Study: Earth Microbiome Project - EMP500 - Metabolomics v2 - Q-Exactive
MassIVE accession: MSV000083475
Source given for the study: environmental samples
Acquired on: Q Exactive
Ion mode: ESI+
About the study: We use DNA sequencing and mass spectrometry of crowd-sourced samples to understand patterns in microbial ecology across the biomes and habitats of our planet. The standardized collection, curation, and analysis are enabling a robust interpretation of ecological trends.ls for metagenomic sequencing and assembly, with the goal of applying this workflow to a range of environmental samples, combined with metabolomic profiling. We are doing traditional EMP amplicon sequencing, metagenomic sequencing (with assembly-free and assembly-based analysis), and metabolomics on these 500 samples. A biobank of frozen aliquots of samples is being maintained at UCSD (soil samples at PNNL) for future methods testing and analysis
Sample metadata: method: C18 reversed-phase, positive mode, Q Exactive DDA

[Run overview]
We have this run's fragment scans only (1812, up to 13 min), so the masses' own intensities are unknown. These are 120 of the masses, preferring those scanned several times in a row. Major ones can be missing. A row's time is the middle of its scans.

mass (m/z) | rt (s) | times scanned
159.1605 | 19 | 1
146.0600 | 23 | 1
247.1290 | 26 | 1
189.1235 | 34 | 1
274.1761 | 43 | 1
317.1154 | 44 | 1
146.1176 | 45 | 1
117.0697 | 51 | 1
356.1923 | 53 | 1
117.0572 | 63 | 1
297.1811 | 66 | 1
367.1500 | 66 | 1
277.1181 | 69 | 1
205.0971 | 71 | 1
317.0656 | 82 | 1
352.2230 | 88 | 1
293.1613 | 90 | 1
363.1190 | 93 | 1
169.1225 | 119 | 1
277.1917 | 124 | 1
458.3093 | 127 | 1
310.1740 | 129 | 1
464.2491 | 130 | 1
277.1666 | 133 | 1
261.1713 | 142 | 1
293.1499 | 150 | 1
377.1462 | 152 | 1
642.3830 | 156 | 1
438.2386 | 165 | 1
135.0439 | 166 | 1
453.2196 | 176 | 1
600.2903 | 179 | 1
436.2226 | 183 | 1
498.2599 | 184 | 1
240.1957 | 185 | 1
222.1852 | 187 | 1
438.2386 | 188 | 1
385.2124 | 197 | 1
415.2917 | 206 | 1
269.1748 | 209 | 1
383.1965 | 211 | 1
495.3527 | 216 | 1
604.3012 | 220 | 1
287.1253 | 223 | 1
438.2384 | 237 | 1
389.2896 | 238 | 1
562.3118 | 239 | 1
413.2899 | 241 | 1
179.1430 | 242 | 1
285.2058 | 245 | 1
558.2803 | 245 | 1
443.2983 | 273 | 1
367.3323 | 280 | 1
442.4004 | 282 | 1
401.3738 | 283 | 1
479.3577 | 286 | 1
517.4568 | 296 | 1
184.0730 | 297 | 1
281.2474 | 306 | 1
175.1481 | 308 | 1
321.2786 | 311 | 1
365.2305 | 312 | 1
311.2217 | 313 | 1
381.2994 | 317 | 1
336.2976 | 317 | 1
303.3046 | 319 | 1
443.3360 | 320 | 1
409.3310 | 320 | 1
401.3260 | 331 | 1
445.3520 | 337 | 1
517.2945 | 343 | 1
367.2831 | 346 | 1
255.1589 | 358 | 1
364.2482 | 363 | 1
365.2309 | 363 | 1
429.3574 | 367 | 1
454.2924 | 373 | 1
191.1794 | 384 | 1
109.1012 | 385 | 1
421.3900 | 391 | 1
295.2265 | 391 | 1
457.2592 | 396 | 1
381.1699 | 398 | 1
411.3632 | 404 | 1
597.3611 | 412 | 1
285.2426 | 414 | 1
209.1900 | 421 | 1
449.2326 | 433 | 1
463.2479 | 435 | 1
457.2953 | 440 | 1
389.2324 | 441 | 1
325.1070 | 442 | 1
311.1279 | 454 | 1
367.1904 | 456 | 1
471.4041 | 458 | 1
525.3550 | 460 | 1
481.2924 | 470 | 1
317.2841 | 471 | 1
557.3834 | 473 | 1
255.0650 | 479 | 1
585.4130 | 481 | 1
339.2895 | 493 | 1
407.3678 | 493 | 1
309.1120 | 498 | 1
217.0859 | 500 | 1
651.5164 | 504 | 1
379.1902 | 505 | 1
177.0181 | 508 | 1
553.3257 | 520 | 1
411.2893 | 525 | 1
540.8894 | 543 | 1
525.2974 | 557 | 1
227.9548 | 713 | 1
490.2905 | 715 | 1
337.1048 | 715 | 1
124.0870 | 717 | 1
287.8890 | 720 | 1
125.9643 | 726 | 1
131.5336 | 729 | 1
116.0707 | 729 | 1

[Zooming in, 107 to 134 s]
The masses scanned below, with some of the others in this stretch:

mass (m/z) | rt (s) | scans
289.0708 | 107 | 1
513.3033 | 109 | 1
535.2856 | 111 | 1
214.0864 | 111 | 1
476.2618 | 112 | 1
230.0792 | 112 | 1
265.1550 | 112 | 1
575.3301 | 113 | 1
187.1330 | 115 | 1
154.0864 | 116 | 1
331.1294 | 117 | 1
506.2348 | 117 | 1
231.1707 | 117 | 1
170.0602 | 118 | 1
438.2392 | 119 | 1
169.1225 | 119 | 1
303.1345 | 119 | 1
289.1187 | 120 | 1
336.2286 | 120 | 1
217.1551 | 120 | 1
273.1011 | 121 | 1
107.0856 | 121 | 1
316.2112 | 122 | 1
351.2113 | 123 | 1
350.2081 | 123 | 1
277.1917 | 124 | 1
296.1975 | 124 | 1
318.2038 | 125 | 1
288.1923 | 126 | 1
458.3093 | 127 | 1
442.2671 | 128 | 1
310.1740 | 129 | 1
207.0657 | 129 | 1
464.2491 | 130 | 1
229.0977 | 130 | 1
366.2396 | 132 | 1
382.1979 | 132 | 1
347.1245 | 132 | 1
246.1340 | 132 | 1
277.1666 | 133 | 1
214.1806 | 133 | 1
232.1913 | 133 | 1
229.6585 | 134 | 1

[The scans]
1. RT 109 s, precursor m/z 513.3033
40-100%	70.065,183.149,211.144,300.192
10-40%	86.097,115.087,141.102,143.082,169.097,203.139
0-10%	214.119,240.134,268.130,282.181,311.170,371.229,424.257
Likely formula C23H40N6O7 ([M+H]+, ion C23H41N6O7+). Confidence 0.72.
Peaks:
70.065 C4H8N+
86.097 C5H12N+
115.087 C5H11N2O+
141.102 C7H13N2O+
143.082 C6H11N2O2+
169.097 C8H13N2O2+
183.149 C10H19N2O+
203.139 C9H19N2O3+
211.144 C11H19N2O2+
214.119 C9H16N3O3+
268.130 C12H18N3O4+
282.181 C14H24N3O3+
300.192 C14H26N3O4+
371.229 C17H31N4O5+

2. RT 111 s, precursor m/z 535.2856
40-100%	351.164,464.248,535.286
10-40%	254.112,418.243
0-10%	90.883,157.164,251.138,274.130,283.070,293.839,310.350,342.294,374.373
Comes out with scan 1, and the two masses fit one molecule, C23H40N6O7, as [M+H]+ there and [M+Na]+ here. So this ion is probably C23H40N6NaO7+.
Peaks:
251.138 C13H19N2O3+
254.112 C9H17N3NaO4+
274.130 C13H16N5O2+
351.164 C14H24N4NaO5+
418.243 C19H33N5NaO4+
464.248 C20H35N5NaO6+ (C3H5NO lost)
535.286 precursor

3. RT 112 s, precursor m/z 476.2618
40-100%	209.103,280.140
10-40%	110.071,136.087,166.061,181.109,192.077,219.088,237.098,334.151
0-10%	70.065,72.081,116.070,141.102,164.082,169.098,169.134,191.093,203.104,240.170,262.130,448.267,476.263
Likely formula C22H33N7O5 ([M+H]+, ion C22H34N7O5+). Confidence 0.86. Class: Carboxylic acids and derivatives.
Chance of each structure for C22H33N7O5 [M+H]+:
7% CC1NC(=O)C(Cc2cnc[nH]2)NC(=O)CN(C)C(=O)C(C(C)C)NC(=O)C2CCCN2C1=O (in silico)
4% CC1NC(=O)C(C(C)C)NC(=O)C2CCCN2C(=O)C(C)NC(=O)C(Cc2cnc[nH]2)NC1=O (in silico)
89% other
Peaks:
70.065 C4H8N+
72.081 C4H10N+
110.071 C5H8N3+
116.070 C5H10NO2+
136.087 C7H10N3+
141.102 C7H13N2O+
164.082 C8H10N3O+
166.061 C7H8N3O2+
169.098 C8H13N2O2+
169.134 C9H17N2O+
181.109 C8H13N4O+
191.093 C9H11N4O+
192.077 C9H10N3O2+
209.103 C9H13N4O2+
219.088 C10H11N4O2+
237.098 C10H13N4O3+
262.130 C12H16N5O2+
280.140 C12H18N5O3+
334.151 C15H20N5O4+
448.267 C21H34N7O4+ (CO lost)
476.263 precursor

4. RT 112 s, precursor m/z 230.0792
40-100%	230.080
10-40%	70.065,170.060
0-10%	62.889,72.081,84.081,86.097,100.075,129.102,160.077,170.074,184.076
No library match. No formula scored well. By mass alone: 100.075 C5H10NO+, 86.097 C5H12N+, 84.081 C5H10N+, 72.081 C4H10N+, 70.065 C4H8N+. Often a marker: 86.097 (leucine or isoleucine immonium), 84.081 (lysine or pipecolate immonium), 70.065 (proline immonium); isomers are possible.

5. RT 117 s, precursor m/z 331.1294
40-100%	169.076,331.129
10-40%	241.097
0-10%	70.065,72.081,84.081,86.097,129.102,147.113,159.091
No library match. Formula candidates: C17H19N2O5+, score 0.29. Precursor loses C6H10O5 to 169.076. By mass alone: 147.113 C6H15N2O2+, 129.102 C6H13N2O+, 86.097 C5H12N+, 84.081 C5H10N+, 72.081 C4H10N+, 70.065 C4H8N+. Often a marker: 84.081 (lysine or pipecolate immonium); isomers are possible.

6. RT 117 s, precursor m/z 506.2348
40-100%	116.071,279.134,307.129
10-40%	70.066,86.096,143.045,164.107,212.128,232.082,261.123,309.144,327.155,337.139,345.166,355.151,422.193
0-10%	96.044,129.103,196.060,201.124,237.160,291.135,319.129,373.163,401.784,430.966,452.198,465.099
Likely formula C21H35N3O11 ([M+H]+, ion C21H36N3O11+). Confidence 0.89. Class: Carboxylic acids and derivatives.
Chance of each structure for C21H35N3O11 [M+H]+:
8% CC(C)CC(NC(=O)C(CC(=O)O)NCC(=O)C(O)C(O)C(O)CO)C(=O)N1CCCC1C(=O)O (in silico)
4% CCC(C)C(NC(=O)C(CC(=O)O)NCC(=O)C(O)C(O)C(O)CO)C(=O)N1CCCC1C(=O)O (in silico)
88% other
Peaks:
70.066 C4H8N+
86.096 C5H12N+
96.044 C5H6NO+
116.071 C5H10NO2+
129.103 C6H13N2O+
143.045 C5H7N2O3+
164.107 C10H14NO+
196.060 C9H10NO4+
201.124 C9H17N2O3+
212.128 C11H18NO3+
232.082 C9H14NO6+
237.160 C13H21N2O2+
261.123 C14H17N2O3+
279.134 C14H19N2O4+
309.144 C15H21N2O5+
327.155 C15H23N2O6+
345.166 C15H25N2O7+
355.151 C16H23N2O7+
422.193 C20H28N3O7+

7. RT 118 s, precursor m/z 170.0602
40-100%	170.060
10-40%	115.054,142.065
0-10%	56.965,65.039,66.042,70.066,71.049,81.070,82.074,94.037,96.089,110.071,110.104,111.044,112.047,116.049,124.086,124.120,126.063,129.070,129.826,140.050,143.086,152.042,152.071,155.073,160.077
Likely formula C11H7NO ([M+H]+, ion C11H8NO+). Confidence 1.00.
Peaks:
115.054 C9H7+ (C2HNO lost)
116.049 C8H6N+ (C3H2O lost)
140.050 C10H6N+ (CH2O lost)
142.065 C10H8N+ (CO lost)
170.060 precursor

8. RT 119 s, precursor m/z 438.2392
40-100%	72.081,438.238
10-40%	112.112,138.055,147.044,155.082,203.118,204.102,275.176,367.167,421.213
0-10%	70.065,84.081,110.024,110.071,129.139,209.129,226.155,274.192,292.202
Tentative composition C25H32N3O4+. Confidence 0.86.
Chance of each structure for C25H31N3O4 [M+H]+:
13% NCCCCNCCCN(C(=O)C=Cc1ccc(O)cc1)C(=O)C=Cc1ccc(O)cc1
4% Dicoumaroyl Spermidine, O=C(C=Cc1ccc(O)cc1)NCCCCNCCCNC(=O)C=Cc1ccc(O)cc1
83% other
Peaks:
70.065 C4H8N+
72.081 C4H10N+
84.081 C5H10N+
112.112 C7H14N+
138.055 C7H8NO2+
147.044 C9H7O2+
155.082 C7H11N2O2+
203.118 C12H15N2O+
204.102 C12H14NO2+
209.129 C11H17N2O2+
274.192 C16H24N3O+
275.176 C16H23N2O2+
421.213 C25H29N2O4+ (NH3 lost)
438.238 precursor

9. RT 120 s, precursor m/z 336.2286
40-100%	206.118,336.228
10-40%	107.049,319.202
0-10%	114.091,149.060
Likely formula C18H29N3O3 ([M+H]+, ion C18H30N3O3+). Confidence 0.97. Class: Phenols.
Chance of each structure for C18H29N3O3 [M+H]+:
22% CC(=O)NCCCCNCCCNC(=O)CCc1ccc(O)cc1 (in silico)
78% other
Peaks:
107.049 C7H7O+
114.091 C6H12NO+
149.060 C9H9O2+
206.118 C12H16NO2+
319.202 C18H27N2O3+ (NH3 lost)
336.228 precursor

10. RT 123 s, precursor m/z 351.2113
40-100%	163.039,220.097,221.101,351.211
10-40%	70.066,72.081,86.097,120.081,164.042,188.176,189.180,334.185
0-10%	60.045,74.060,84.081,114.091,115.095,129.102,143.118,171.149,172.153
Likely formula C18H27N3O4 ([M+H]+, ion C18H28N3O4+). The selected precursor is its M+1 isotope peak. Confidence 0.87.

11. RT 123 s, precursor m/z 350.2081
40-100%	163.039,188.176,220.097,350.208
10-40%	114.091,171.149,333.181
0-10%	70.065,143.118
Likely formula C18H27N3O4 ([M+H]+, ion C18H28N3O4+). Confidence 0.99. Class: Phenols.
Chance of each structure for C18H27N3O4 [M+H]+:
14% CC(=O)NCCCCNCCCNC(=O)C=Cc1ccc(O)c(O)c1 (in silico)
9% CC(=O)NCCCNCCCCNC(=O)C=Cc1ccc(O)c(O)c1 (in silico)
77% other
Peaks:
70.065 C4H8N+
114.091 C6H12NO+
163.039 C9H7O3+
171.149 C9H19N2O+
188.176 C9H22N3O+
220.097 C12H14NO3+
333.181 C18H25N2O4+ (NH3 lost)
350.208 precursor

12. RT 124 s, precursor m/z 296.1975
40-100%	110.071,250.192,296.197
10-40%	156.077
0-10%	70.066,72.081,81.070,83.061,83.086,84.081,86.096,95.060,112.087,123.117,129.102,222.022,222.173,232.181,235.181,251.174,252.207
Likely formula C15H25N3O3 ([M+H]+, ion C15H26N3O3+). Confidence 0.92. Class: Carboxylic acids and derivatives.
Chance of each structure for C15H25N3O3 [M+H]+:
8% 3-(1H-imidazol-5-yl)-2-(nonanoylamino)propanoic acid, CCCCCCCCC(=O)NC(Cc1cnc[nH]1)C(=O)O (in silico)
4% CC(C)CCCCCC(=O)NC(Cc1cnc[nH]1)C(=O)O (in silico)
3% His-C9:0, CCCCCCCCC(=O)NC(Cc1ncc[nH]1)C(=O)O
85% other
Peaks:
72.081 C4H10N+
81.070 C6H9+
83.061 C4H7N2+
84.081 C5H10N+
86.096 C5H12N+
95.060 C5H7N2+
110.071 C5H8N3+
112.087 C5H10N3+
156.077 C6H10N3O2+
232.181 C14H22N3+ (CH2O2 + H2O lost)
235.181 C14H23N2O+ (CH3NO2 lost)
250.192 C14H24N3O+ (CH2O2 lost)
252.207 C14H26N3O+ (CO2 lost)
296.197 precursor

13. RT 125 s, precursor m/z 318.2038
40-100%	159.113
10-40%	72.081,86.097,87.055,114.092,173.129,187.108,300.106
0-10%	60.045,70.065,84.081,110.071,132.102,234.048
Likely formula C14H27N3O5 ([M+H]+, ion C14H28N3O5+). Confidence 0.96. Class: Carboxylic acids and derivatives.
Chance of each structure for C14H27N3O5 [M+H]+:
15% Ser-Val-Leu, CC(C)CC(NC(=O)C(NC(=O)C(N)CO)C(C)C)C(=O)O
12% Ser-Val-Ile, CCC(C)C(NC(=O)C(NC(=O)C(N)CO)C(C)C)C(=O)O
73% other
Peaks:
60.045 C2H6NO+
70.065 C4H8N+
72.081 C4H10N+
84.081 C5H10N+
86.097 C5H12N+
87.055 C3H7N2O+
110.071 C5H8N3+
114.092 C6H12NO+
132.102 C6H14NO2+
159.113 C7H15N2O2+
173.129 C8H17N2O2+
187.108 C8H15N2O3+

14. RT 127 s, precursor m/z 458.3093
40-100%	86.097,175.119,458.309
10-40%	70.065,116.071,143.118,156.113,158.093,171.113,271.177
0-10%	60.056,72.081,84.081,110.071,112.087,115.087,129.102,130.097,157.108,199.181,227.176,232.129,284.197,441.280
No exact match. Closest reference: leucylleucylarginine, CC(C)CC(N)C(=O)NC(CC(C)C)C(=O)NC(CCCN=C(N)N)C(=O)O ([M+H]+ 401.2871), shifted by +57.0215 (+C2H3NO). So [M+H]+ of C20H39N7O5. Treat the relationship as a lead only.
Peaks:
70.065 C4H8N+
72.081 C4H10N+
84.081 C5H10N+
86.097 C5H12N+
110.071 C5H8N3+
112.087 C5H10N3+
115.087 C5H11N2O+
116.071 C5H10NO2+
129.102 C6H13N2O+
130.097 C5H12N3O+
143.118 C7H15N2O+
156.113 C7H14N3O+
157.108 C6H13N4O+
158.093 C6H12N3O2+
171.113 C8H15N2O2+
175.119 C6H15N4O2+
199.181 C11H23N2O+
227.176 C12H23N2O2+
271.177 C12H23N4O3+
284.197 C14H26N3O3+
458.309 precursor

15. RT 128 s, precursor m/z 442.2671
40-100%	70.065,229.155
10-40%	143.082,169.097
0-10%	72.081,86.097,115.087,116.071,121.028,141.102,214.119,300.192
Likely formula C20H35N5O6 ([M+H]+, ion C20H36N5O6+). Confidence 0.96.
Chance of each structure for C20H35N5O6 [M+H]+:
10% CCC(C)C(NC(=O)C1CCCN1C(=O)C(NC(=O)C(N)CC(N)=O)C(C)C)C(=O)O (in silico)
5% CC(C)CC(NC(=O)C1CCCN1C(=O)C(NC(=O)C(N)CC(N)=O)C(C)C)C(=O)O (in silico)
85% other
Peaks:
70.065 C4H8N+
72.081 C4H10N+
86.097 C5H12N+
115.087 C5H11N2O+
116.071 C5H10NO2+
141.102 C7H13N2O+
143.082 C6H11N2O2+
169.097 C8H13N2O2+
229.155 C11H21N2O3+
300.192 C14H26N3O4+

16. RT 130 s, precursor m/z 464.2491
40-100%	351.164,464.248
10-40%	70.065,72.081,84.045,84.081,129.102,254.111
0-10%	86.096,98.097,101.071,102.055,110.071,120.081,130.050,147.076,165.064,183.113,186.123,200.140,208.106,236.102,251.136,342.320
Comes out with scan 15, and together they fit one molecule, C20H35N5O6, as [M+H]+ there and [M+Na]+ here. The ion is then C20H35N5NaO6+.
Peaks:
70.065 C4H8N+
72.081 C4H10N+
84.045 C4H6NO+
84.081 C5H10N+
86.096 C5H12N+
98.097 C6H12N+
101.071 C4H9N2O+
110.071 C5H8N3+
120.081 C8H10N+
129.102 C6H13N2O+
130.050 C5H8NO3+
147.076 C5H11N2O3+
183.113 C9H15N2O2+
208.106 C8H15N3NaO2+
254.111 C9H17N3NaO4+
351.164 C14H24N4NaO5+
464.248 precursor

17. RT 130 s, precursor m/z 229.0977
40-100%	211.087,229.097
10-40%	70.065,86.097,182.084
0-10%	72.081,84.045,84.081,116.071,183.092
Composition C13H13N2O2+; not identified further. Confidence 1.00.
Peaks:
70.065 C4H8N+
182.084 C12H10N2+•
211.087 C13H11N2O+ (H2O lost)
229.097 precursor

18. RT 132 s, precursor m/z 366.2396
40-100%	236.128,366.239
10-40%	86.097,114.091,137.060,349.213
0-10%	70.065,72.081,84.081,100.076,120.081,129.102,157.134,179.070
Likely formula C19H31N3O4 ([M+H]+, ion C19H32N3O4+). Confidence 0.89.
Chance of each structure for C19H31N3O4 [M+H]+:
13% COc1cc(CCC(=O)NCCCNCCCCNC(C)=O)ccc1O (in silico)
4% COc1cc(CCC(=O)NCCCCNCCCNC(C)=O)ccc1O (in silico)
83% other
Peaks:
70.065 C4H8N+
72.081 C4H10N+
84.081 C5H10N+
86.097 C5H12N+
100.076 C5H10NO+
114.091 C6H12NO+
137.060 C8H9O2+
179.070 C10H11O3+
236.128 C13H18NO3+
349.213 C19H29N2O4+ (NH3 lost)
366.239 precursor

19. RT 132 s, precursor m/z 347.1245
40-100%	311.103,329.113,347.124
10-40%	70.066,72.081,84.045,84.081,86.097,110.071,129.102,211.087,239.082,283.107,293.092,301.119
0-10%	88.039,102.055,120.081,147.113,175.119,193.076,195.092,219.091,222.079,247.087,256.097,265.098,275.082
Likely formula C17H18N2O6 ([M+H]+, ion C17H19N2O6+). Confidence 0.94. Class: Harmala alkaloids.
Chance of each structure for C17H18N2O6 [M+H]+:
13% O=C(O)c1cc2c([nH]c3ccccc32)c(C(O)CC(O)C(O)CO)n1 (in silico)
4% O=C(O)C(O)CC(O)C(O)C(O)c1nccc2c1[nH]c1ccccc12 (in silico)
83% other
Peaks:
70.066 C4H8N+
72.081 C4H10N+
84.045 C4H6NO+
84.081 C5H10N+
86.097 C5H12N+
88.039 C3H6NO2+
102.055 C4H8NO2+
120.081 C8H10N+
129.102 C6H13N2O+
193.076 C13H9N2+
195.092 C13H11N2+
211.087 C13H11N2O+
219.091 C15H11N2+
239.082 C14H11N2O2+
247.087 C16H11N2O+
256.097 C15H14NO3+ (C2H5NO3 lost)
265.098 C16H13N2O2+
275.082 C17H11N2O2+
283.107 C16H15N2O3+ (CH2O2 + H2O lost)
293.092 C17H13N2O3+ (3 H2O lost)
301.119 C16H17N2O4+ (CH2O2 lost)
311.103 C17H15N2O4+ (2 H2O lost)
329.113 C17H17N2O5+ (H2O lost)
347.124 precursor

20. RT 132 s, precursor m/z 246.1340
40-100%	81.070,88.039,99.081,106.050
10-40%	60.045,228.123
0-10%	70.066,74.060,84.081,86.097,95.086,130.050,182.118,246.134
Likely formula C11H19NO5 ([M+H]+, ion C11H20NO5+). Confidence 0.91. Class: Carboxylic acids and derivatives.
Chance of each structure for C11H19NO5 [M+H]+:
16% CC1CCCC(CC(=O)NC(CO)C(=O)O)O1 (in silico)
84% other
Peaks:
60.045 C2H6NO+
74.060 C3H8NO+
81.070 C6H9+
84.081 C5H10N+
86.097 C5H12N+
88.039 C3H6NO2+
95.086 C7H11+
99.081 C6H11O+
106.050 C3H8NO3+
130.050 C5H8NO3+
182.118 C10H16NO2+ (CH2O2 + H2O lost)
228.123 C11H18NO4+ (H2O lost)
246.134 precursor

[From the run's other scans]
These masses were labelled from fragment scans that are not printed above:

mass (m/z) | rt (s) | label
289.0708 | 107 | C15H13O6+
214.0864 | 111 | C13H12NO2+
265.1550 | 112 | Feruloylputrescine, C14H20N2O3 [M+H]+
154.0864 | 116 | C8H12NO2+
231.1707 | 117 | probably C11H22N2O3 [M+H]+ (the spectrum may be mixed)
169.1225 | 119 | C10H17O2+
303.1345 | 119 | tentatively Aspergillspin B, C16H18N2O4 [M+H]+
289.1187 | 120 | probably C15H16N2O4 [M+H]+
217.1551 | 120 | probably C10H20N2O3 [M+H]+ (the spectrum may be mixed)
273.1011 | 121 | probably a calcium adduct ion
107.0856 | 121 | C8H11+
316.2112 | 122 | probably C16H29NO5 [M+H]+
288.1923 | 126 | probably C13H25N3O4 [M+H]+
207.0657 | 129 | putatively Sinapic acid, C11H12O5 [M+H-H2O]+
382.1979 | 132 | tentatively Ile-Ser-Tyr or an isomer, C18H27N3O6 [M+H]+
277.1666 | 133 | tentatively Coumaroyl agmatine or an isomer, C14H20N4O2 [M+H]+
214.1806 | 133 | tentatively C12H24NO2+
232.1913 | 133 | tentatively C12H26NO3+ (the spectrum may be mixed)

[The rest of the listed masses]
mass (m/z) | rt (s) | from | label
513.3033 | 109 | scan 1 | probably C23H40N6O7 [M+H]+
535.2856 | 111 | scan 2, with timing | probably [M+Na]+ of the molecule that gives 513.3033 (C23H40N6O7)
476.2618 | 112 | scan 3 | probably C22H33N7O5 [M+H]+
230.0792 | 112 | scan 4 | unlabelled
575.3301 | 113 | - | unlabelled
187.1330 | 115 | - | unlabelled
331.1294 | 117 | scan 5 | unlabelled
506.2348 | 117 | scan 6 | probably C21H35N3O11 [M+H]+
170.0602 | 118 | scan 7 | probably C11H7NO [M+H]+
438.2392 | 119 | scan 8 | tentatively C25H32N3O4+
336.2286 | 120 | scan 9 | probably C18H29N3O3 [M+H]+
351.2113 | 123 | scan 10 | perhaps an isotope peak of C18H28N3O4+
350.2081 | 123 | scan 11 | probably C18H27N3O4 [M+H]+
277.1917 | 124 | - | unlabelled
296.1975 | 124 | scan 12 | probably C15H25N3O3 [M+H]+
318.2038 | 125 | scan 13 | probably C14H27N3O5 [M+H]+
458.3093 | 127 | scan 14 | probably C20H39N7O5 [M+H]+
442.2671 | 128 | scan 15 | probably C20H35N5O6 [M+H]+
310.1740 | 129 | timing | probably [M+Na]+ of the molecule that gives 288.1923 (C13H25N3O4)
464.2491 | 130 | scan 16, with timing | probably [M+Na]+ of the molecule that gives 442.2671 (C20H35N5O6)
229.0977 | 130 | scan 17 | C13H13N2O2+
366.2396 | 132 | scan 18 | probably C19H31N3O4 [M+H]+
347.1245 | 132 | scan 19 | probably C17H18N2O6 [M+H]+
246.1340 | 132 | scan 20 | probably C11H19NO5 [M+H]+
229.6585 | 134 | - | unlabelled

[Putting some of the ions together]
- At 109 s, 2 masses probably come from one molecule, C23H40N6O7: 513.3033 [M+H]+ and 535.2856 [M+Na]+.
- At 126 s, 2 masses probably come from one molecule, C13H25N3O4: 288.1923 [M+H]+ and 310.1740 [M+Na]+.
- At 128 s, 2 masses probably come from one molecule, C20H35N5O6: 442.2671 [M+H]+ and 464.2491 [M+Na]+.